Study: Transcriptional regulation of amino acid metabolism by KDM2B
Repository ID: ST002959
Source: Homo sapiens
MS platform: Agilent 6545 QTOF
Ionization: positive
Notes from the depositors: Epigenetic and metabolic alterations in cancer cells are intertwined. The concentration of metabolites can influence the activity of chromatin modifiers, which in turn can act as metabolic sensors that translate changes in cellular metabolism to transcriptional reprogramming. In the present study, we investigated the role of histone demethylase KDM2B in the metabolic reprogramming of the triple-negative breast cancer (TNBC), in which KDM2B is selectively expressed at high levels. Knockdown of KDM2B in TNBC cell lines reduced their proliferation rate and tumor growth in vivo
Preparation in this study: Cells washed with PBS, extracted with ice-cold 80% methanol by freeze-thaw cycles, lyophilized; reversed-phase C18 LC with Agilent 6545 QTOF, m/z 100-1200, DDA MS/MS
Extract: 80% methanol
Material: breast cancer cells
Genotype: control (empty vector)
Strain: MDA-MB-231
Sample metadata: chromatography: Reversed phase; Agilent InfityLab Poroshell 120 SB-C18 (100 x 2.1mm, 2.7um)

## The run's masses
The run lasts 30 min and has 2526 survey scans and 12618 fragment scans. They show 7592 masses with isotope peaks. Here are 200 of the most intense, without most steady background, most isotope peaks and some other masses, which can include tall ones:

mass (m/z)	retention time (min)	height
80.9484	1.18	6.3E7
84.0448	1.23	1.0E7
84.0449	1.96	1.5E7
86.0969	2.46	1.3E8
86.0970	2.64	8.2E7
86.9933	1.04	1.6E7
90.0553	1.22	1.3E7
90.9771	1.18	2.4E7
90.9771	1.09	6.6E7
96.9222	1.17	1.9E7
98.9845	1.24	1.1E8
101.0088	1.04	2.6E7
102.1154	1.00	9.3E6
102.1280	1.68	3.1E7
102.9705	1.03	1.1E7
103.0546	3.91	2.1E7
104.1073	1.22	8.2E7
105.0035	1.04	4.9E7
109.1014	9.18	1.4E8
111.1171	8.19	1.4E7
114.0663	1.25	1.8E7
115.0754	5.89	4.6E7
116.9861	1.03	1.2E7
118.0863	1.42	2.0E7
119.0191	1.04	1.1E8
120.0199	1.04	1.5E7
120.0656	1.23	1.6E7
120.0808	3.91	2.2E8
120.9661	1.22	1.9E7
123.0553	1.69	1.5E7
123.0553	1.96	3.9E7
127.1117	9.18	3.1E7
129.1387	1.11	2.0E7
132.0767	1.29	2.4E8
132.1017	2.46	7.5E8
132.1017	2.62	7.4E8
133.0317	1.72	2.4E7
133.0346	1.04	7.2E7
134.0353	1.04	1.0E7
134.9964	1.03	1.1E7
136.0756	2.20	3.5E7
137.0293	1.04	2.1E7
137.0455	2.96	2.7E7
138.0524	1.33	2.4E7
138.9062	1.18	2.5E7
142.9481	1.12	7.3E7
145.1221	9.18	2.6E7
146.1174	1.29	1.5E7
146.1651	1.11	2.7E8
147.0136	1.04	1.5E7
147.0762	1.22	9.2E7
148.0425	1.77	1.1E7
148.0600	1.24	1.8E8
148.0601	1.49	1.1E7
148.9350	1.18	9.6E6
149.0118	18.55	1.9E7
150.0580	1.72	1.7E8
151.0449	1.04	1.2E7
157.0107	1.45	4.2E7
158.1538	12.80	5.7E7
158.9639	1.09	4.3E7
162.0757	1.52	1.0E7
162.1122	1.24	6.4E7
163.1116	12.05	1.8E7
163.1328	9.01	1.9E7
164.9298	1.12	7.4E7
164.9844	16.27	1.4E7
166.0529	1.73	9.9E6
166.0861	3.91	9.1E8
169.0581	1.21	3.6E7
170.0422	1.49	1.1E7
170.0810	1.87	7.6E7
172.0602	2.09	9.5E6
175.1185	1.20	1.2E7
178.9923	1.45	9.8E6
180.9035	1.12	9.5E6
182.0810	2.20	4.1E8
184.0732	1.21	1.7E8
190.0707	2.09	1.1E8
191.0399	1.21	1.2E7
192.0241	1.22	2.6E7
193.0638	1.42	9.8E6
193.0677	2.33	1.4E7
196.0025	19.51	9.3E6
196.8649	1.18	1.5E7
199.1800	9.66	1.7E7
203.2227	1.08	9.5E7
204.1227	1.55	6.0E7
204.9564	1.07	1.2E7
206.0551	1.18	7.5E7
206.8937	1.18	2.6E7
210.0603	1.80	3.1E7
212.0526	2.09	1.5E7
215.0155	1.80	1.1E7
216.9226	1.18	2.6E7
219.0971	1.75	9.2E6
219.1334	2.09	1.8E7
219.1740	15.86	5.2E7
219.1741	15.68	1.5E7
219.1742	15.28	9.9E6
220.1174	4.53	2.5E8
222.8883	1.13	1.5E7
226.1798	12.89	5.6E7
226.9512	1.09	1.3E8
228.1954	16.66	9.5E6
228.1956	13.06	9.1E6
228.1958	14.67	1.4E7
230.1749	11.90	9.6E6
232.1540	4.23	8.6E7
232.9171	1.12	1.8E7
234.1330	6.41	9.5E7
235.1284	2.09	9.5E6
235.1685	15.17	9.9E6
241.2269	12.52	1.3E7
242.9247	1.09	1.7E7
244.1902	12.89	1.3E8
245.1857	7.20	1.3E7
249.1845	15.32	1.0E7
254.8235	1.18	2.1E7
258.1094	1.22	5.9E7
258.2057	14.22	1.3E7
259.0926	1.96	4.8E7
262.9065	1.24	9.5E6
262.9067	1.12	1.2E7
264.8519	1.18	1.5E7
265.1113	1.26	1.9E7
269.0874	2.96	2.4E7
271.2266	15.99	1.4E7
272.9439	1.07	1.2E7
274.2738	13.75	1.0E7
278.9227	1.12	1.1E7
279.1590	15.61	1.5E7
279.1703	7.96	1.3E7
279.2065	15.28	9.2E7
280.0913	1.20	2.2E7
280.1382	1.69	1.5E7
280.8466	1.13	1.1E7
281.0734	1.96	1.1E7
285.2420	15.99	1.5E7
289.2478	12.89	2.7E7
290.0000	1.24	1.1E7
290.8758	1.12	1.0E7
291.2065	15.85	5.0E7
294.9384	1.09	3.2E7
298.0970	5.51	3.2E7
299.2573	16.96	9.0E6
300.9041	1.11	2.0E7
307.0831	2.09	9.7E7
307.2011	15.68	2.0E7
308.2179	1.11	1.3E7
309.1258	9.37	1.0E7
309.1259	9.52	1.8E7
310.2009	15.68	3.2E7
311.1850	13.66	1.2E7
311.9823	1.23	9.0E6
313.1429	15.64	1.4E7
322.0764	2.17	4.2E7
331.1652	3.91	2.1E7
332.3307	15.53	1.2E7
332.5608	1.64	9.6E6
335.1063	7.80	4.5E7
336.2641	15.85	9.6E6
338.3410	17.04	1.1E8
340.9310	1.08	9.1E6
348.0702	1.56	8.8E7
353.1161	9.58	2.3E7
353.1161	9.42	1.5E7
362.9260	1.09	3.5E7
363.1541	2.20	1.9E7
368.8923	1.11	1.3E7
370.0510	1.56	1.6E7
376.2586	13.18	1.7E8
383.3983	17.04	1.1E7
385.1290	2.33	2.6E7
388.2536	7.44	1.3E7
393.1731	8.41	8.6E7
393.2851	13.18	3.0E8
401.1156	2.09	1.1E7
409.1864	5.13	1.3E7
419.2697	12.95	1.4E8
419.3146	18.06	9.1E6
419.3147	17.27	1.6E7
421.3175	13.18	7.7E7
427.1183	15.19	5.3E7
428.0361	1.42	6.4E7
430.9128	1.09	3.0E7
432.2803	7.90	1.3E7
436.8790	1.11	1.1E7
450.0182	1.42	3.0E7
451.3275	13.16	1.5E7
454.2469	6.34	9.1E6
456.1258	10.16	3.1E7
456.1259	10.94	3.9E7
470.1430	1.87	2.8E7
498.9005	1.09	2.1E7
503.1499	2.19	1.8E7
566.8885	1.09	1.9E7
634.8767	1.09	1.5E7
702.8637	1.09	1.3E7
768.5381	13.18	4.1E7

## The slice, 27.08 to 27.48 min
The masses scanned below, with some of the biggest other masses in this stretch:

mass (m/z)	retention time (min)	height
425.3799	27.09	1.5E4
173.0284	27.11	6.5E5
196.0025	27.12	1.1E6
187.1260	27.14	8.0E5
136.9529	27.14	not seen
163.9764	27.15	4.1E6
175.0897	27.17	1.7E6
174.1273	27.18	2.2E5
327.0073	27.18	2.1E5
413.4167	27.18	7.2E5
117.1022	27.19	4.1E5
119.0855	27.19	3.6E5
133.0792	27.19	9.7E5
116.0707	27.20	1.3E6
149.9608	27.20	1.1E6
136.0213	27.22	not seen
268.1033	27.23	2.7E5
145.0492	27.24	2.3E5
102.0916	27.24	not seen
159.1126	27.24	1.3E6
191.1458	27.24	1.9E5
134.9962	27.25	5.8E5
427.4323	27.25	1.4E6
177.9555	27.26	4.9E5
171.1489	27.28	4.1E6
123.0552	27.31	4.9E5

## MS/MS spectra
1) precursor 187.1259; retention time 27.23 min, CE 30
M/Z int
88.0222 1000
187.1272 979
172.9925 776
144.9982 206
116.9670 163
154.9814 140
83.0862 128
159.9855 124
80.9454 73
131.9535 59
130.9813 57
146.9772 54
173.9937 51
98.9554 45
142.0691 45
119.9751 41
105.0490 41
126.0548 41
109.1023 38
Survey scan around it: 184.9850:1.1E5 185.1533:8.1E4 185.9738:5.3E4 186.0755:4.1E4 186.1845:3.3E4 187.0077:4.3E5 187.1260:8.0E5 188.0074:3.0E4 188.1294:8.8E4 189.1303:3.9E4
Likely formula C9H18N2S ([M+H]+, ion C9H19N2S+).

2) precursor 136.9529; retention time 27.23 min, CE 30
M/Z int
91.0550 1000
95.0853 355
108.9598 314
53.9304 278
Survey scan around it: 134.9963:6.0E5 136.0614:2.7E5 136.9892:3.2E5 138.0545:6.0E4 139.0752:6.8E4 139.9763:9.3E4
Likely iron adduct ion: FeCH5O4+. A better scan would help confirm this.

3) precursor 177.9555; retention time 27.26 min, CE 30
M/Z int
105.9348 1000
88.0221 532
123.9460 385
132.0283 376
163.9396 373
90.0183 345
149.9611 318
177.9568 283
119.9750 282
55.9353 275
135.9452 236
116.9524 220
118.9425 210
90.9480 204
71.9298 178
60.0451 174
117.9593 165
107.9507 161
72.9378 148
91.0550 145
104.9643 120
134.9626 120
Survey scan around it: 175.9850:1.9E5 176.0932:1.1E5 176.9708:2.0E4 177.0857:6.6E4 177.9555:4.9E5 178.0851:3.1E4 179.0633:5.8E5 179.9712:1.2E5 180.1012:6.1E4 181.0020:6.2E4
Reads as inorganic or metal-containing ion.

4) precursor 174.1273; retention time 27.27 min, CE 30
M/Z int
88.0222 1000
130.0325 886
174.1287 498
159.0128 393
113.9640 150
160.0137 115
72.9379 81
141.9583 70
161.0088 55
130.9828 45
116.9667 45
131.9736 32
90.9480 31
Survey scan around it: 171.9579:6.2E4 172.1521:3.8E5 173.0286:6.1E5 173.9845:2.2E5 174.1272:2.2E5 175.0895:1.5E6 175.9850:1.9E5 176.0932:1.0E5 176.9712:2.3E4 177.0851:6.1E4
Best ion formula, uncertain: C12H16N+. The call may need more than this one scan. Much of the strong signal is not assigned to this ion.

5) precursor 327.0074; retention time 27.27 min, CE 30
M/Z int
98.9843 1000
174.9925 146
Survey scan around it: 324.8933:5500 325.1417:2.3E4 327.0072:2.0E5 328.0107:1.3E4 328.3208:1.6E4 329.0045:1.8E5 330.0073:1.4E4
Best ion formula, uncertain: C9H19Cl3O4P+.
Candidates for C9H18Cl3O4P [M+H]+, with the chance of each: Tris(2-chloropropyl) phosphate, CC(Cl)COP(=O)(OCC(C)Cl)OCC(C)Cl, p=0.19 | Tris(1-chloro-2-propyl)phosphate, CC(CCl)OP(=O)(OC(C)CCl)OC(C)CCl, p=0.17 | bis(1-chloropropan-2-yl) 2-chloropropyl phosphate, CC(Cl)COP(=O)(OC(C)CCl)OC(C)CCl, p=0.06 | 1-chloropropan-2-yl bis(2-chloropropyl) phosphate, CC(Cl)COP(=O)(OCC(C)Cl)OC(C)CCl, p=0.04 | Tris(3-chloropropyl) phosphate, O=P(OCCCCl)(OCCCCl)OCCCCl, p=0.04 | other, p=0.50

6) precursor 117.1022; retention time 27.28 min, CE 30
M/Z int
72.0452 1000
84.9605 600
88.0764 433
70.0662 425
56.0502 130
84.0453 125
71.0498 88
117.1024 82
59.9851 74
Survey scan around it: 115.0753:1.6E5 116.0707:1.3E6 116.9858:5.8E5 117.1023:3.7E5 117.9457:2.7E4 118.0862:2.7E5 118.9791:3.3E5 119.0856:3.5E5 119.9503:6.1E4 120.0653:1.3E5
Likely formula C5H12N2O ([M+H]+, ion C5H13N2O+). The spectrum may be mixed.
Candidates for C5H12N2O [M+H]+, with the chance of each: Tetramethylurea, CN(C)C(=O)N(C)C, p=0.56 | other, p=0.44
Peak formulas, by exact mass: 117.1024 = C5H13N2O+ precursor | 88.0764 = C4H10NO+ loss of CH3N | 72.0452 = C3H6NO+ loss of C2H7N | 71.0498 = C4H7O+ loss of CH6N2 | 70.0662 = C4H8N+ loss of CH5NO | 56.0502 = C3H6N+ loss of C2H7NO

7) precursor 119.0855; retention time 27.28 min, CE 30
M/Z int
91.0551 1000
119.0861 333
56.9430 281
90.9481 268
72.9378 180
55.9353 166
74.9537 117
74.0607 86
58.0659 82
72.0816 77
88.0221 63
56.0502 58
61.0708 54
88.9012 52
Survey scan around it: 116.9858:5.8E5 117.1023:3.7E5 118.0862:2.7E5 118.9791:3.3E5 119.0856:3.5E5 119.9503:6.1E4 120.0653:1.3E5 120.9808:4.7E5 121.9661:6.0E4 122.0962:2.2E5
Composition C9H11+; not identified further. Possibly formed in the source.

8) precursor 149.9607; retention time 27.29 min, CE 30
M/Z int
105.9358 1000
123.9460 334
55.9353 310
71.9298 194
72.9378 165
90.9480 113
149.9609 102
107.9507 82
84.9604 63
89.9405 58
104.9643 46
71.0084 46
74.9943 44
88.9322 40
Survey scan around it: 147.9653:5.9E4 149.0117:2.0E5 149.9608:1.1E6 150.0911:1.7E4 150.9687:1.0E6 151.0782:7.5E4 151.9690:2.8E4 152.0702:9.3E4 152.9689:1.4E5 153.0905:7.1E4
Reads as inorganic or metal-containing ion.

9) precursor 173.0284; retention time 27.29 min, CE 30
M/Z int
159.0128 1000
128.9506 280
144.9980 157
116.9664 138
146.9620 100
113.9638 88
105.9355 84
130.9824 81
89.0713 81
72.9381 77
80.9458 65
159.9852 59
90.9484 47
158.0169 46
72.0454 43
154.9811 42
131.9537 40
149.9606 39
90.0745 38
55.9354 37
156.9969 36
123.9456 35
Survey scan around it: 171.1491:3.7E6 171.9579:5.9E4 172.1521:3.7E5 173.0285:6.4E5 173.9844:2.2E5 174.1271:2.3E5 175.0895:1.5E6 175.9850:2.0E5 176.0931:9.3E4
Reads as inorganic or metal-containing ion.

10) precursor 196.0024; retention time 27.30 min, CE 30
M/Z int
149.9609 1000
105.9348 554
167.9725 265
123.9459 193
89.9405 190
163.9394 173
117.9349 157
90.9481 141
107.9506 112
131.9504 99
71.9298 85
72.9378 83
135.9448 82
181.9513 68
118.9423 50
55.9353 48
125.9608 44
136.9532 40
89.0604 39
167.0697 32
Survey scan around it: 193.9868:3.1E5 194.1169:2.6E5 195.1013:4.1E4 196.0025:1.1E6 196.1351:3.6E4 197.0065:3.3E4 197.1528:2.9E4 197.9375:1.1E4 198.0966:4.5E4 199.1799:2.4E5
Reads as inorganic or metal-containing ion.

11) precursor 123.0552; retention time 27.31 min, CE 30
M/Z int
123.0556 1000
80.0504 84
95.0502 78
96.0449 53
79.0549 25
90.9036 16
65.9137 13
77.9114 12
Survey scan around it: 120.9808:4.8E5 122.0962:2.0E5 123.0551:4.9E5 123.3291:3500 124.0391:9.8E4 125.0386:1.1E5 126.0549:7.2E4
[M+H]+ of C6H6N2O; best candidate, uncertain: Nicotinamide, NC(=O)c1cccnc1.

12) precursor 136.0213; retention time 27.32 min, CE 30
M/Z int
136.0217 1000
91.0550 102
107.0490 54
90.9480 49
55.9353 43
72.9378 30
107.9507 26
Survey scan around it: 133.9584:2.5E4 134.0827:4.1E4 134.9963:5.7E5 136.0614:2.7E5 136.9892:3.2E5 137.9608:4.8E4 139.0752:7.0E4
Reads as inorganic or metal-containing ion.

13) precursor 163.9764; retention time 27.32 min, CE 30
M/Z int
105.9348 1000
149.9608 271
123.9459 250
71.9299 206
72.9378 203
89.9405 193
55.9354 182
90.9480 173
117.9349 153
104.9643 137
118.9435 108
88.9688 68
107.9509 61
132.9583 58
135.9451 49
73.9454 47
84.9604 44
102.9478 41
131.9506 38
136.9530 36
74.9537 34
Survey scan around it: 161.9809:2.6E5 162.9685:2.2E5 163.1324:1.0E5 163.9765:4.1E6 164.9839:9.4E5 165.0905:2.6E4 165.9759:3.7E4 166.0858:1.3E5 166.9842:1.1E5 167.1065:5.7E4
Reads as inorganic or metal-containing ion.

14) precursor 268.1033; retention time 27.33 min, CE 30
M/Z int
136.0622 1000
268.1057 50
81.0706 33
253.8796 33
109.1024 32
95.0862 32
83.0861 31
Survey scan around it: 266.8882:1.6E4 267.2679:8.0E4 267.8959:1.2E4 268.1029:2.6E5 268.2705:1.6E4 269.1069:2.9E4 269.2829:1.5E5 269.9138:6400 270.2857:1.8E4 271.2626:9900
[M+H]+ of C10H13N5O4; best candidate, uncertain: Adenosine, Nc1ncnc2c1ncn2C1OC(CO)C(O)C1O. Class: Purine nucleosides.
Candidates for C10H13N5O4 [M+H]+, with the chance of each: Adenosine, Nc1ncnc2c1ncn2C1OC(CO)C(O)C1O, p=0.54 | other, p=0.46
Peak formulas, by exact mass: 268.1057 = C10H14N5O4+ precursor | 136.0622 = C5H6N5+

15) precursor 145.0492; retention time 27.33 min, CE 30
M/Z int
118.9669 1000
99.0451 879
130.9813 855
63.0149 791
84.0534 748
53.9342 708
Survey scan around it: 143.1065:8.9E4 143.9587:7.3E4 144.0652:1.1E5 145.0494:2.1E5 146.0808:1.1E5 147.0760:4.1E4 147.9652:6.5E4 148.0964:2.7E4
Composition C6H9O4+; not identified further. Much of the strong signal is not assigned to this ion.

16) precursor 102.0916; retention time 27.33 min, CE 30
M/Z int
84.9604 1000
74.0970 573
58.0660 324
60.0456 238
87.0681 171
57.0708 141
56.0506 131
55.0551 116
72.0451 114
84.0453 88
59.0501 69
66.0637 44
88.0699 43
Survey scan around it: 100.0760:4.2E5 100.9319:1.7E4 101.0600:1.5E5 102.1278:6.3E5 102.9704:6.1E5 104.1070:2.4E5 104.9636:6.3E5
Best ion formula, uncertain: C5H12NO+.
Peak formulas, by exact mass: 74.0970 = C4H12N+ loss of CO | 72.0451 = C3H6NO+ loss of C2H6 | 60.0456 = C2H6NO+ loss of C3H6 | 59.0501 = C3H7O+ loss of C2H5N | 58.0660 = C3H8N+ loss of C2H4O | 57.0708 = C4H9+ loss of CH3NO | 56.0506 = C3H6N+ loss of C2H6O | 55.0551 = C4H7+ loss of CH5NO

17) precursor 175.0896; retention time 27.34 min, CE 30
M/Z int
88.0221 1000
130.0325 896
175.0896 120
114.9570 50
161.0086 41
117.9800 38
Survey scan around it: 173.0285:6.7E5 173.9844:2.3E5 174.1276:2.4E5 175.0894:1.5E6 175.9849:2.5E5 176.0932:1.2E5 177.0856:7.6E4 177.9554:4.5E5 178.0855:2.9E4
Likely formula C7H14N2OS ([M+H]+, ion C7H15N2OS+).
Candidates for C7H14N2OS [M+H]+, with the chance of each: N,N-dimethylmorpholine-4-carbothioamide, CN(C)C(=S)N1CCOCC1, p=0.36 | other, p=0.64
Peak formulas, by exact mass: 175.0896 = C7H15N2OS+ precursor | 130.0325 = C5H8NOS+ loss of C2H7N | 88.0221 = C3H6NS+ loss of C4H9NO

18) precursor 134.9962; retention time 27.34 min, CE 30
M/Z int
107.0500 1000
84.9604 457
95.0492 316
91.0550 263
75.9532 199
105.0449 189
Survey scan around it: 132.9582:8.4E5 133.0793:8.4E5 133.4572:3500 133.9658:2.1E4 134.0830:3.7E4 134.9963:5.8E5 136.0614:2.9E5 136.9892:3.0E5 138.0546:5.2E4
No confident formula. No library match.

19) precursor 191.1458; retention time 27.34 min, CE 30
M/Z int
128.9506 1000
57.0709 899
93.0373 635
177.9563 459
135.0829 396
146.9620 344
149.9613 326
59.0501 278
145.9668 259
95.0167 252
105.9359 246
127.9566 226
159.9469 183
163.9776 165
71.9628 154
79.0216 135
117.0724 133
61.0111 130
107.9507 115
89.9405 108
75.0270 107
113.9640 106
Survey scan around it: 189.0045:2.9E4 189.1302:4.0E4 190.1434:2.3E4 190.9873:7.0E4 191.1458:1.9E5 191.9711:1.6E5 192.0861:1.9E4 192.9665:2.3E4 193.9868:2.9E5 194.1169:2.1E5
No confident formula. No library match.

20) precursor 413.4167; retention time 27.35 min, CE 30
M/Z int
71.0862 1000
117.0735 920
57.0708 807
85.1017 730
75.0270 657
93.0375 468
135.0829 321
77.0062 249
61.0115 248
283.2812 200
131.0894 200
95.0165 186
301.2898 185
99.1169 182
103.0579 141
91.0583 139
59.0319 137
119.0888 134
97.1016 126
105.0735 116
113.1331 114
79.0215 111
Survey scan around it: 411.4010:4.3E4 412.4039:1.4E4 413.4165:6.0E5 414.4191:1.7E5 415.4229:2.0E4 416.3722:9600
By mass alone: 113.1331 C8H17+, 99.1169 C7H15+, 97.1016 C7H13+, 85.1017 C6H13+, 71.0862 C5H11+. No confident formula. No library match.

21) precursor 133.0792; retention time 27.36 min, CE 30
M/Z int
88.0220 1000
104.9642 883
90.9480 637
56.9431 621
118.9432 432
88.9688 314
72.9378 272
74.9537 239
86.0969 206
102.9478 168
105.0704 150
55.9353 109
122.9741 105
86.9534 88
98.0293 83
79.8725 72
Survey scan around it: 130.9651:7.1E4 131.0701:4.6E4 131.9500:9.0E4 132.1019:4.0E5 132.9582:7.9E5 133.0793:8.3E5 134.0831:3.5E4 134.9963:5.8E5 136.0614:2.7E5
Best ion formula, uncertain: C5H13N2S+. Much of the strong signal is not assigned to this ion.

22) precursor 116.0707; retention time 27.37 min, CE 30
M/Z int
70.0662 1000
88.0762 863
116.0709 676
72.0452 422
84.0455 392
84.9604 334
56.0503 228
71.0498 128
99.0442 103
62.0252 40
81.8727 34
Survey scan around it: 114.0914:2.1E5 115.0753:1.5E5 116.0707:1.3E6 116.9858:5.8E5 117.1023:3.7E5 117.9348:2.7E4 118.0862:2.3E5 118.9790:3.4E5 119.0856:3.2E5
Likely formula C5H9NO2 ([M+H]+, ion C5H10NO2+).
Peak formulas, by exact mass: 116.0709 = C5H10NO2+ precursor | 99.0442 = C5H7O2+ loss of NH3 | 88.0762 = C4H10NO+ loss of CO | 84.0455 = C4H6NO+ loss of CH4O | 72.0452 = C3H6NO+ loss of C2H4O | 71.0498 = C4H7O+ loss of CH3NO | 70.0662 = C4H8N+ loss of CH2O2 | 56.0503 = C3H6N+ loss of C2H4O2

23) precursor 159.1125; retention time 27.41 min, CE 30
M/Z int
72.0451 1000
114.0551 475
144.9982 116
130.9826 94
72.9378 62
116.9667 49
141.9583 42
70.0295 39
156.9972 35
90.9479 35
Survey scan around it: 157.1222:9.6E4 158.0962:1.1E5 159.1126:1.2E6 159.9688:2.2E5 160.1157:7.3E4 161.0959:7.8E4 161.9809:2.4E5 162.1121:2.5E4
[M+H]+ of C7H14N2O2; a weak lead is N,N-dimethylmorpholine-4-carboxamide, CN(C)C(=O)N1CCOCC1 or something close to it.
Candidates for C7H14N2O2 [M+H]+, with the chance of each: N,N-dimethylmorpholine-4-carboxamide, CN(C)C(=O)N1CCOCC1, p=0.48 | other, p=0.52
Peak formulas, by exact mass: 114.0551 = C5H8NO2+ loss of C2H7N | 72.0451 = C3H6NO+ loss of C4H9NO

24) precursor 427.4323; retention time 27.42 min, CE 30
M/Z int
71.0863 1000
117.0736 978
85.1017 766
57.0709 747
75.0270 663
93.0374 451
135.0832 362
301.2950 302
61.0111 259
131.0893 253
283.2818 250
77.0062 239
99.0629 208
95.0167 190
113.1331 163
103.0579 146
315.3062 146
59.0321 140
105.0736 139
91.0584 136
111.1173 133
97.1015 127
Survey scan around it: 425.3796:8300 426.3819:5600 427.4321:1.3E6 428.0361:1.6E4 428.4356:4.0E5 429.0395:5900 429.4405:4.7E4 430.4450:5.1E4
By mass alone: 113.1331 C8H17+, 111.1173 C8H15+, 97.1015 C7H13+, 85.1017 C6H13+, 71.0863 C5H11+. No confident formula. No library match.

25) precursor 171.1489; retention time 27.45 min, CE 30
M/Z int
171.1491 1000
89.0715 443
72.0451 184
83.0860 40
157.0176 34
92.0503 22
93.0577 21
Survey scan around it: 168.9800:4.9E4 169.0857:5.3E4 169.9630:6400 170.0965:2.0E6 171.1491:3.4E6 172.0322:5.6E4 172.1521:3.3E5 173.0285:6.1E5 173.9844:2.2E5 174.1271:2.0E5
[M+H]+ of C9H18N2O; best candidate, uncertain: 3-Cyclohexyl-1,1-dimethylurea, CN(C)C(=O)NC1CCCCC1.
Candidates for C9H18N2O [M+H]+, with the chance of each: 3-Cyclohexyl-1,1-dimethylurea, CN(C)C(=O)NC1CCCCC1, p=0.65 | other, p=0.35
Peak formulas, by exact mass: 171.1491 = C9H19N2O+ precursor | 92.0503 = C6H6N+ | 89.0715 = C3H9N2O+ loss of C6H10 | 83.0860 = C6H11+ loss of C3H8N2O | 72.0451 = C3H6NO+ loss of C6H13N

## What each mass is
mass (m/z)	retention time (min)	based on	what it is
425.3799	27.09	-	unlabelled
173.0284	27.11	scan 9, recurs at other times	probably an inorganic or metal-containing ion (perhaps background, or a peak's tail)
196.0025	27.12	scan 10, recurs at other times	probably an inorganic or metal-containing ion (perhaps background, or a peak's tail)
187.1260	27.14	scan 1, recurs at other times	probably C9H18N2S [M+H]+ (perhaps background, or a peak's tail)
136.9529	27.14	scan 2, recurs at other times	probably an iron adduct ion (not in the survey scan, so doubtful) (perhaps background, or a peak's tail)
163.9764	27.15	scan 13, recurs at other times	probably an inorganic or metal-containing ion (perhaps background, or a peak's tail)
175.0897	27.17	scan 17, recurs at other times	probably C7H14N2OS [M+H]+ (perhaps background, or a peak's tail)
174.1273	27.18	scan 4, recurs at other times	tentatively C12H16N+ (the spectrum may be mixed) (perhaps background, or a peak's tail)
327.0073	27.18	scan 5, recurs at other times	tentatively C9H19Cl3O4P+ (perhaps background, or a peak's tail)
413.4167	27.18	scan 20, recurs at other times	unlabelled (perhaps background, or a peak's tail)
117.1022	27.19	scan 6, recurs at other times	probably C5H12N2O [M+H]+ (the spectrum may be mixed) (perhaps background, or a peak's tail)
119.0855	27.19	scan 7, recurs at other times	probably C9H11+ (perhaps background, or a peak's tail)
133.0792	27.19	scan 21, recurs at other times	tentatively C5H13N2S+ (the spectrum may be mixed) (perhaps background, or a peak's tail)
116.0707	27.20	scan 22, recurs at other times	probably C5H9NO2 [M+H]+ (perhaps background, or a peak's tail)
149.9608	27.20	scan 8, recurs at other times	probably an inorganic or metal-containing ion (perhaps background, or a peak's tail)
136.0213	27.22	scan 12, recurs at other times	probably an inorganic or metal-containing ion (not in the survey scan, so doubtful) (perhaps background, or a peak's tail)
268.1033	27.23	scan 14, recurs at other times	tentatively Adenosine, C10H13N5O4 [M+H]+ (perhaps background, or a peak's tail)
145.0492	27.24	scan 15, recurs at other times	probably C6H9O4+ (the spectrum may be mixed) (perhaps background, or a peak's tail)
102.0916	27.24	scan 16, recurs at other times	tentatively C5H12NO+ (not in the survey scan, so doubtful) (perhaps background, or a peak's tail)
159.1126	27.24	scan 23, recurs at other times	tentatively N,N-dimethylmorpholine-4-carboxamide or an isomer, C7H14N2O2 [M+H]+ (perhaps background, or a peak's tail)
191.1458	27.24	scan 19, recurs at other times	unlabelled (perhaps background, or a peak's tail)
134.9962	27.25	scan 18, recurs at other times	unlabelled (perhaps background, or a peak's tail)
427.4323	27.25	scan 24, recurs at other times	unlabelled (perhaps background, or a peak's tail)
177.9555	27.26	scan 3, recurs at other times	probably an inorganic or metal-containing ion (perhaps background, or a peak's tail)
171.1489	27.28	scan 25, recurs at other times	tentatively 3-Cyclohexyl-1,1-dimethylurea, C9H18N2O [M+H]+ (perhaps background, or a peak's tail)
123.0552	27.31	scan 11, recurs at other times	tentatively Nicotinamide, C6H6N2O [M+H]+ (perhaps background, or a peak's tail)